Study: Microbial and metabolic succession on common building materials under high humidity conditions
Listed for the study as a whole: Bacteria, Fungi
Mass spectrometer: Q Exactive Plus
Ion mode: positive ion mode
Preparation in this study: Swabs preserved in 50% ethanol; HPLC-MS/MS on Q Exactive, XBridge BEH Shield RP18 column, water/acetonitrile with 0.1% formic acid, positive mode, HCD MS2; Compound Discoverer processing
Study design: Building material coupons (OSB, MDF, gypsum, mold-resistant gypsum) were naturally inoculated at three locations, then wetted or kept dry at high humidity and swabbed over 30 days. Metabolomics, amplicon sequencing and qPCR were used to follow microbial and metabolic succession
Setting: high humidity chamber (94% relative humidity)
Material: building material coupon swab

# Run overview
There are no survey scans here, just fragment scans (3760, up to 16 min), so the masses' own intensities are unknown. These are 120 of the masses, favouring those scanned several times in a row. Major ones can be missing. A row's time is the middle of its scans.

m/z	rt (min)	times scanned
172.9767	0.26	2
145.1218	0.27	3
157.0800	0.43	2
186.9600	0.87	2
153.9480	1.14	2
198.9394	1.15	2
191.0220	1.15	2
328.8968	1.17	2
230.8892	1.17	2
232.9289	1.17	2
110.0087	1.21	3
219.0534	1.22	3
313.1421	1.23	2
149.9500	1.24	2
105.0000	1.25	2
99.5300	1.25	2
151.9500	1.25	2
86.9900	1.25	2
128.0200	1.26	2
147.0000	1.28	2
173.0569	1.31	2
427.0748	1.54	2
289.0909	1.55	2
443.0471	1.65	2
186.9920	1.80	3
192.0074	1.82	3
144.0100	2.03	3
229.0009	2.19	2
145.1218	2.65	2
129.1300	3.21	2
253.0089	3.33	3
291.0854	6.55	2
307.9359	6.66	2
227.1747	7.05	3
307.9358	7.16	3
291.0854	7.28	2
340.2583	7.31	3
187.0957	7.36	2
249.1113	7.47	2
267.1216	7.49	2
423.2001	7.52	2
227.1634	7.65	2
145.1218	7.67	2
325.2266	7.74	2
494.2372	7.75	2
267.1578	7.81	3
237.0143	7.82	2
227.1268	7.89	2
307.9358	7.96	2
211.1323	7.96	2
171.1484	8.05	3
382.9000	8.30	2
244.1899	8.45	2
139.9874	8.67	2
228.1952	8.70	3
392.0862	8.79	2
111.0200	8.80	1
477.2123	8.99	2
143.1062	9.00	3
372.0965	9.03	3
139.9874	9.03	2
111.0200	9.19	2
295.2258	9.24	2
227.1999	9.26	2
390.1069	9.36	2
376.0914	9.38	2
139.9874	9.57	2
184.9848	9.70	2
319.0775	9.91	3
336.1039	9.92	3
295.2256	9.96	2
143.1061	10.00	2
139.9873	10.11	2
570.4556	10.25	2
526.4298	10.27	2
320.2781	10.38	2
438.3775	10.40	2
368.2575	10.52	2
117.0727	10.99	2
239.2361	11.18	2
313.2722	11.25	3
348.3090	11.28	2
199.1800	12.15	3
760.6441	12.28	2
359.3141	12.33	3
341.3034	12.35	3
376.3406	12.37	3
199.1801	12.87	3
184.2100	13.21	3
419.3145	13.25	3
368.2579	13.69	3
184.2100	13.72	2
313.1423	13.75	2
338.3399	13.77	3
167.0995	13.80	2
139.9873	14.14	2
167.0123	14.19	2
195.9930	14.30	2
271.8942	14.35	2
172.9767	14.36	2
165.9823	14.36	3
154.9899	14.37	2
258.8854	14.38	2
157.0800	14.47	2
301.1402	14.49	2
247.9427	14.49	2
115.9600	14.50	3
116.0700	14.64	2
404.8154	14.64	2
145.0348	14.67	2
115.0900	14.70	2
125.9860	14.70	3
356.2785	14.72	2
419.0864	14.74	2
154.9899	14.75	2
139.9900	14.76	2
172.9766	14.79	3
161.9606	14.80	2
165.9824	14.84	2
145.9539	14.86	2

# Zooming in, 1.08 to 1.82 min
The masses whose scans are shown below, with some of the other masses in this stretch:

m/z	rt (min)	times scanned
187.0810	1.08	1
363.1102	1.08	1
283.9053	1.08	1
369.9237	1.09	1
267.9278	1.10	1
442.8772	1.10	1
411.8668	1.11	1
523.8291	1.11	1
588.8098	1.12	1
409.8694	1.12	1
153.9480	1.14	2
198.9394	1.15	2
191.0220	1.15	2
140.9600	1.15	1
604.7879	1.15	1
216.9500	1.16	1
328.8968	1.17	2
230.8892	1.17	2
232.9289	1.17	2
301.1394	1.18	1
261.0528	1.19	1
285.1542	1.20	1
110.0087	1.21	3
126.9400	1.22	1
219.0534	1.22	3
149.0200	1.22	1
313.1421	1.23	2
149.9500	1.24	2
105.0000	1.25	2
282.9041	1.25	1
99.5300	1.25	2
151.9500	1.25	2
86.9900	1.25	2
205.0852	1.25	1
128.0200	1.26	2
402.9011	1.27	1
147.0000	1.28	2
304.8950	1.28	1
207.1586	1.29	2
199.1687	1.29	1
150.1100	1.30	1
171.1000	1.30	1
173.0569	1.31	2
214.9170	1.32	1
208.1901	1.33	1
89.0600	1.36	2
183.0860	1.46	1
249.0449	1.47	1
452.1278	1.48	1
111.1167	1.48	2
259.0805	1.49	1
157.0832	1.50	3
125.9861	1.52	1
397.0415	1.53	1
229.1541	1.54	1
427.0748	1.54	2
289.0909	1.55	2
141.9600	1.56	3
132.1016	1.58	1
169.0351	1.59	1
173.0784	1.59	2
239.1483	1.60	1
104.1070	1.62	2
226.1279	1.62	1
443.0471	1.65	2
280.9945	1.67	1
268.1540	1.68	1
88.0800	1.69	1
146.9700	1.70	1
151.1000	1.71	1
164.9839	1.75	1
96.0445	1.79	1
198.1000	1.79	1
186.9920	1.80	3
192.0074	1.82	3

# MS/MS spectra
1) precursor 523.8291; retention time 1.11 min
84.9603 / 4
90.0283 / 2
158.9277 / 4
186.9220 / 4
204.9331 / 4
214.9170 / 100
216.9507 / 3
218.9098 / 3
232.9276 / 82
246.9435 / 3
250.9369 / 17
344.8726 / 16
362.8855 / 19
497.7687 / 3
Reads as inorganic or metal-containing ion.

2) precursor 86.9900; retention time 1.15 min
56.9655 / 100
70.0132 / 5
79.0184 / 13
Reads as inorganic or metal-containing ion.

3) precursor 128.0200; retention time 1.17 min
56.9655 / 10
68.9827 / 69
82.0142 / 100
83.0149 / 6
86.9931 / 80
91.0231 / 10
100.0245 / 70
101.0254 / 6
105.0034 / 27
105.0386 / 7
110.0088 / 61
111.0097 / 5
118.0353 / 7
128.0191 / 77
Reads as magnesium adduct ion (MgC3H6NO3+).

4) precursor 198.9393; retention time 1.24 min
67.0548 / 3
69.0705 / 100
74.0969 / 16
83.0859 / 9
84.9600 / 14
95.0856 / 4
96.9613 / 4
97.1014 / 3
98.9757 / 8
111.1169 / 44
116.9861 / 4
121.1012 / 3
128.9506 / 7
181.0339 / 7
No annotation.

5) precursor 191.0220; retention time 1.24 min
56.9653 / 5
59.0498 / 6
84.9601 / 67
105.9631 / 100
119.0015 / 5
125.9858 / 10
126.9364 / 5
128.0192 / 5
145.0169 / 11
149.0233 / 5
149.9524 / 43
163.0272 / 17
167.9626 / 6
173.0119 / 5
Reads as calcium adduct ion (CaC5H11O5+).

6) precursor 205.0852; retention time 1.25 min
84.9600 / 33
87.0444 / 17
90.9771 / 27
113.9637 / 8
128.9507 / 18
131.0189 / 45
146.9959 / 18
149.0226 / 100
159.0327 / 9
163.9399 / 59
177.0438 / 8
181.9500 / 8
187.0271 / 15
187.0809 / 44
Tentative composition C12H13O3+. Some main peaks are unassigned, so the spectrum may be mixed.

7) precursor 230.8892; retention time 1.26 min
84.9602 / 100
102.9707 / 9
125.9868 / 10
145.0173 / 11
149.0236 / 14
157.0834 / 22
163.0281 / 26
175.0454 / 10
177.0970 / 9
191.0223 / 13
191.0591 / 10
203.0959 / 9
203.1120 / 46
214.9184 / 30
Tentative composition C4HBrNaO5+. Some main peaks are unassigned, so the spectrum may be mixed.

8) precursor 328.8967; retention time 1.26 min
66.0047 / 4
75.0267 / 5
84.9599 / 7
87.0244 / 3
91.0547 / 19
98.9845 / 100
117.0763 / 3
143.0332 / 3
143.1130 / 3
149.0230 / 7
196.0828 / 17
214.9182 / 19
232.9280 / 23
Reads as inorganic or metal-containing ion.

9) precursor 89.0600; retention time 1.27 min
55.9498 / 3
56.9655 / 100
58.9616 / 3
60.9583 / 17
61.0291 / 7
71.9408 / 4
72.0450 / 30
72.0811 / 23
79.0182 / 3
Composition C4H9O2+; not identified further. This scan alone may not settle the call. Some main peaks are unassigned, so the spectrum may be mixed.

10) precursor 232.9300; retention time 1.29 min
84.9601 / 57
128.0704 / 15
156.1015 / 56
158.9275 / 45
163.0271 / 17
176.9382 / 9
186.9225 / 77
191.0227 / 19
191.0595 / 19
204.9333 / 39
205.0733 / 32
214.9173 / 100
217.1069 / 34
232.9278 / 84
Reads as inorganic or metal-containing ion.

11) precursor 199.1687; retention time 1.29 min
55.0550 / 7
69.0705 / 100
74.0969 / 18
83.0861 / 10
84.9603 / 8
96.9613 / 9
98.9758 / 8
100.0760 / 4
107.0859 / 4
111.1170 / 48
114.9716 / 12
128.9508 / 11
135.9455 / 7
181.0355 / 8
Ion C12H23O2+, likely [M+H]+ of C12H22O2; structure open.
Fragment ions:
m/z 55.0550 C4H7+
m/z 69.0705 C5H9+
m/z 83.0861 C6H11+
m/z 107.0859 C8H11+
m/z 111.1170 C8H15+

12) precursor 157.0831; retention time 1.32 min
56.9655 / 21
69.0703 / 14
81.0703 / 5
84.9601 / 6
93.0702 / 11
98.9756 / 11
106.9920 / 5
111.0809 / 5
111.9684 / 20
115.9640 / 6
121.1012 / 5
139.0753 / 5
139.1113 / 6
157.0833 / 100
Tentative composition C6H14NaO3+.

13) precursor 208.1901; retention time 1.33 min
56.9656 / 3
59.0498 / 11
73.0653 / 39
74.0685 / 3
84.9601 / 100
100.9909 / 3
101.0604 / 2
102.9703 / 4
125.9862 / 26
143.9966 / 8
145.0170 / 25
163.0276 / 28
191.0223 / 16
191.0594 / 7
Tentative composition C10H26NO3+. This scan alone may not settle the call. Some main peaks are unassigned, so the spectrum may be mixed.

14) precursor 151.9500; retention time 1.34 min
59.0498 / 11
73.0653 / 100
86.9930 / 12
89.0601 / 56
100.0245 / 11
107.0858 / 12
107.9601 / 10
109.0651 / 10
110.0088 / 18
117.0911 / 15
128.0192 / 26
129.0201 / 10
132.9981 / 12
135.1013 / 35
Losses from the precursor: CO2 to 107.9601.

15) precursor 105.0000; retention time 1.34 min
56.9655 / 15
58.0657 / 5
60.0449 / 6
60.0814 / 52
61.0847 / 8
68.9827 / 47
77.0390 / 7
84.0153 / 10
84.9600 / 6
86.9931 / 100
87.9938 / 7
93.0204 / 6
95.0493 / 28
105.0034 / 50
Not annotated.

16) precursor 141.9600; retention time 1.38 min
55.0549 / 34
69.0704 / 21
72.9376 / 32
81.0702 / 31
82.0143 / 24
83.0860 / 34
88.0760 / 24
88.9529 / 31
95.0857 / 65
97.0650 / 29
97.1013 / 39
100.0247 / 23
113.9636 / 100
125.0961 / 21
No confident match or formula.

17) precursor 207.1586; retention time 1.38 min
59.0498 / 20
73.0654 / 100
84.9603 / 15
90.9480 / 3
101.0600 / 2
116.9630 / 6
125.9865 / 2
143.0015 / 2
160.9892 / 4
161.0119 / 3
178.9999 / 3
Ion C10H23O4+, likely [M+H]+ of C10H22O4; structure open. Class: Organooxygen compounds. This scan alone may not settle the call.
Fragment ions:
m/z 59.0498 C3H7O+
m/z 73.0654 C4H9O+
Candidates for C10H22O4 [M+H]+, with the chance of each:
COCC(C)OCC(C)OCC(C)O 0.31
2-[2-(2-methoxypropoxy)propoxy]propan-1-ol, COC(C)COC(C)COC(C)CO 0.04
1-[2-(2-methoxypropoxy)propoxy]propan-2-ol, COC(C)COC(C)COCC(C)O 0.03
other 0.62

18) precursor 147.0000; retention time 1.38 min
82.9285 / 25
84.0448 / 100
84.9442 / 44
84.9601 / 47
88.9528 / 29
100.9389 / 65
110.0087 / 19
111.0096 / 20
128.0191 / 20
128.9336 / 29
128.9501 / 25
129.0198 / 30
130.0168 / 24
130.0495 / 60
Not annotated.

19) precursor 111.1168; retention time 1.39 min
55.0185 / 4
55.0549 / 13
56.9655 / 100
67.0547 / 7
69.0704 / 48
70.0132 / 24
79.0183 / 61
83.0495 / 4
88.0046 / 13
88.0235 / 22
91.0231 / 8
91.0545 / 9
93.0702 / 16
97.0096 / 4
Tentative composition C8H15+. This scan alone may not settle the call. Some main peaks are unassigned, so the spectrum may be mixed.

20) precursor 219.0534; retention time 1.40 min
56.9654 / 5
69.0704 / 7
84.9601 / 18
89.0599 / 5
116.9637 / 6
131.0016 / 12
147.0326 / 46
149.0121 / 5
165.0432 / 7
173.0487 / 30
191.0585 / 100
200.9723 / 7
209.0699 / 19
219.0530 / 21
Reads as calcium adduct ion (CaC7H15O5+).

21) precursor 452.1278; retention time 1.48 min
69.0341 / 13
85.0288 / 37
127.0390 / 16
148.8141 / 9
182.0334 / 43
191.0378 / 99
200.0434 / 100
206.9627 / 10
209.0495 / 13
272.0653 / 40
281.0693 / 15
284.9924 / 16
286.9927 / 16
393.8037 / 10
Losses from the precursor: C6H12O6 to 272.0653. Fragments with one fitting formula: 85.0288 C4H5O2+, 69.0341 C4H5O+.

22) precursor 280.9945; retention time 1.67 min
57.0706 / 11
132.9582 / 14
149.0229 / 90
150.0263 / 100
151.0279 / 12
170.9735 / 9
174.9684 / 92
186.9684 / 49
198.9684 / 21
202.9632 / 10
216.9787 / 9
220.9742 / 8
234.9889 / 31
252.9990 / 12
Reads as inorganic or metal-containing ion.

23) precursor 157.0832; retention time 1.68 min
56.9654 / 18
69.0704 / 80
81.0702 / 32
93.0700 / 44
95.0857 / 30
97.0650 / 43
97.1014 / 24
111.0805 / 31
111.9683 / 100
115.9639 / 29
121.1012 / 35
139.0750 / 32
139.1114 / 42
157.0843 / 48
Tentative composition C6H14NaO3+. This scan alone may not settle the call. Some main peaks are unassigned, so the spectrum may be mixed.

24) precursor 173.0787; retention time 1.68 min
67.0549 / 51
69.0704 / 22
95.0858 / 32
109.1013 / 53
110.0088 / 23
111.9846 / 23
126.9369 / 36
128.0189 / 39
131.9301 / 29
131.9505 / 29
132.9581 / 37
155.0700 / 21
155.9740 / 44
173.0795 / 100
Tentative composition C6H14NaO4+. This scan alone may not settle the call. Some main peaks are unassigned, so the spectrum may be mixed.

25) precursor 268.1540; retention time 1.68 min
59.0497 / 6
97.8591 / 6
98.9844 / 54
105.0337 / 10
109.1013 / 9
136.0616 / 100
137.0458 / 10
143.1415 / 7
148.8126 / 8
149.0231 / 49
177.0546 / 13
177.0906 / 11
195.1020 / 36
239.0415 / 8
Tentative composition C14H22NO4+. This scan alone may not settle the call.

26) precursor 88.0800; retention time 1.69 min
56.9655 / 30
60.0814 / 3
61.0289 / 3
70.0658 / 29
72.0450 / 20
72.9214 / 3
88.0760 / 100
Unknown.

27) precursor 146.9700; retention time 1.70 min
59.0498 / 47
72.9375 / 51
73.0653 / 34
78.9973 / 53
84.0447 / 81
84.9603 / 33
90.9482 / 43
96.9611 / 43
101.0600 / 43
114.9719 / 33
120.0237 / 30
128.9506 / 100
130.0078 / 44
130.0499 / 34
No annotation.

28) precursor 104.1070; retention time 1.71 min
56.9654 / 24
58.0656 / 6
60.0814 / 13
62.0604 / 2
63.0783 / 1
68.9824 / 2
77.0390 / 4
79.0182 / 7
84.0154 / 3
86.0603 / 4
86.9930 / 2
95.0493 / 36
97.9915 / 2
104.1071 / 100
Tentative composition C5H14NO+.

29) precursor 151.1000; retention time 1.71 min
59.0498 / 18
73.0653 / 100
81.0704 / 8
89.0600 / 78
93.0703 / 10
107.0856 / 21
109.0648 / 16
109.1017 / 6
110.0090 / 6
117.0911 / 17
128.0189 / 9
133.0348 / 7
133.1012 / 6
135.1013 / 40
Fragments with one fitting formula: 109.1017 C8H13+, 107.0856 C8H11+, 93.0703 C7H9+, 81.0704 C6H9+.

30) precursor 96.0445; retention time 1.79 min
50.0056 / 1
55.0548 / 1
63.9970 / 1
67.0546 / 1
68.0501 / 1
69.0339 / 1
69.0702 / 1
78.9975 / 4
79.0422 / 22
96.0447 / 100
Ion C5H6NO+, likely [M+H]+ of C5H5NO; structure open.
Fragment ions:
m/z 79.0422 C5H5N+•
m/z 96.0447 C5H6NO+ precursor
Candidates for C5H5NO [M+H]+, with the chance of each:
Pyridine-N-oxide, [O-][n+]1ccccc1 0.34
N-cyclopenta-2,4-dien-1-ylidenehydroxylamine, ON=C1C=CC=C1 0.22
other 0.44

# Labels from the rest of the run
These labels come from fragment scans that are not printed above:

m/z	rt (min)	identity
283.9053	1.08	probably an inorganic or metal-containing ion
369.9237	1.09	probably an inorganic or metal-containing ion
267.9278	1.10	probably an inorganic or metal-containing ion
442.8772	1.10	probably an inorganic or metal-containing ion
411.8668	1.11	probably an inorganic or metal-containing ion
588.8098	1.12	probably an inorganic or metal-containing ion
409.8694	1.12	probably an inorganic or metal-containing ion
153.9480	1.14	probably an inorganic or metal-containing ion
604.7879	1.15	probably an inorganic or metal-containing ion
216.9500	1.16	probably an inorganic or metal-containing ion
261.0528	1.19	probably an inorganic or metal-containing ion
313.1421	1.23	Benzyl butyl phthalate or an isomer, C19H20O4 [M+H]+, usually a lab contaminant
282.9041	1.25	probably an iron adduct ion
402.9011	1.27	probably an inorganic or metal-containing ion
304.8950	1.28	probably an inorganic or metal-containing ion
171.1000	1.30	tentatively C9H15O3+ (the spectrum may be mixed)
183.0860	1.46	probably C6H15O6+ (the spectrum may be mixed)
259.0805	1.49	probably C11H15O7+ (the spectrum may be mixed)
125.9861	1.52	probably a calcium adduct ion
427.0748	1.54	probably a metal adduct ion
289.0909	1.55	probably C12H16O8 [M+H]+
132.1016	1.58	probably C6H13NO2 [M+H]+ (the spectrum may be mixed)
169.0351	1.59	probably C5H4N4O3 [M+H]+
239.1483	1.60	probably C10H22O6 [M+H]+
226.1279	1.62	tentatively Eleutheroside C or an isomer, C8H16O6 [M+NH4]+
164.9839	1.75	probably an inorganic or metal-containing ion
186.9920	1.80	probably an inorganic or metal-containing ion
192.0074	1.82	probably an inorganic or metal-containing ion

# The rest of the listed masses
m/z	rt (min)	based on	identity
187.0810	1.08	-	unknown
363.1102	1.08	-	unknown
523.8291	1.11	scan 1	probably an inorganic or metal-containing ion
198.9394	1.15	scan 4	unknown
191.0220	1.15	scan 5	probably a calcium adduct ion
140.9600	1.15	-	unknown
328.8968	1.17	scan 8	probably an inorganic or metal-containing ion
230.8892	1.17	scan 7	tentatively C4HBrNaO5+ (the spectrum may be mixed)
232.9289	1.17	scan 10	probably an inorganic or metal-containing ion
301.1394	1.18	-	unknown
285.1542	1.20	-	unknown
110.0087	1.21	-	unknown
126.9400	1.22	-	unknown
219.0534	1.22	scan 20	probably a calcium adduct ion
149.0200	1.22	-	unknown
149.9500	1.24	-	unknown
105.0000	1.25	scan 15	unknown
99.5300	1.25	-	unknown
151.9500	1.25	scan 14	unknown
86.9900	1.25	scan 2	probably an inorganic or metal-containing ion
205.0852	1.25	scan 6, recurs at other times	tentatively C12H13O3+ (the spectrum may be mixed) (perhaps background, or a peak's tail)
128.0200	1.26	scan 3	probably a magnesium adduct ion
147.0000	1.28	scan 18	unknown
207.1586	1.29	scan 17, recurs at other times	probably C10H22O4 [M+H]+ (perhaps background, or a peak's tail)
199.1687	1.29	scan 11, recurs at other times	probably C12H22O2 [M+H]+ (perhaps background, or a peak's tail)
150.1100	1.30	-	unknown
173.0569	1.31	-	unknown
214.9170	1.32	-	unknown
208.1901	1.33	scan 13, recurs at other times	tentatively C10H26NO3+ (the spectrum may be mixed) (perhaps background, or a peak's tail)
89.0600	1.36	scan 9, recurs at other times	probably C4H9O2+ (the spectrum may be mixed) (perhaps background, or a peak's tail)
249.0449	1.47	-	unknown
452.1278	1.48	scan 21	unknown
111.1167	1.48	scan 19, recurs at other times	tentatively C8H15+ (the spectrum may be mixed) (perhaps background, or a peak's tail)
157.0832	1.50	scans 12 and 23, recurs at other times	tentatively C6H14NaO3+ (perhaps background, or a peak's tail)
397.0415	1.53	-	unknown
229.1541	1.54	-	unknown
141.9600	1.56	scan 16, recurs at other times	unknown (perhaps background, or a peak's tail)
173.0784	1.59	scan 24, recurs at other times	tentatively C6H14NaO4+ (the spectrum may be mixed) (perhaps background, or a peak's tail)
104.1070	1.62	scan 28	tentatively C5H14NO+
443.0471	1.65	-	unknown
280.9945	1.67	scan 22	probably an inorganic or metal-containing ion
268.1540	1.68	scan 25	tentatively C14H22NO4+
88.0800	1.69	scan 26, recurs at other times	unknown (perhaps background, or a peak's tail)
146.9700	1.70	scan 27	unknown
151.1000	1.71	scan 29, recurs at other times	unknown (perhaps background, or a peak's tail)
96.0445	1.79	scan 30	probably C5H5NO [M+H]+
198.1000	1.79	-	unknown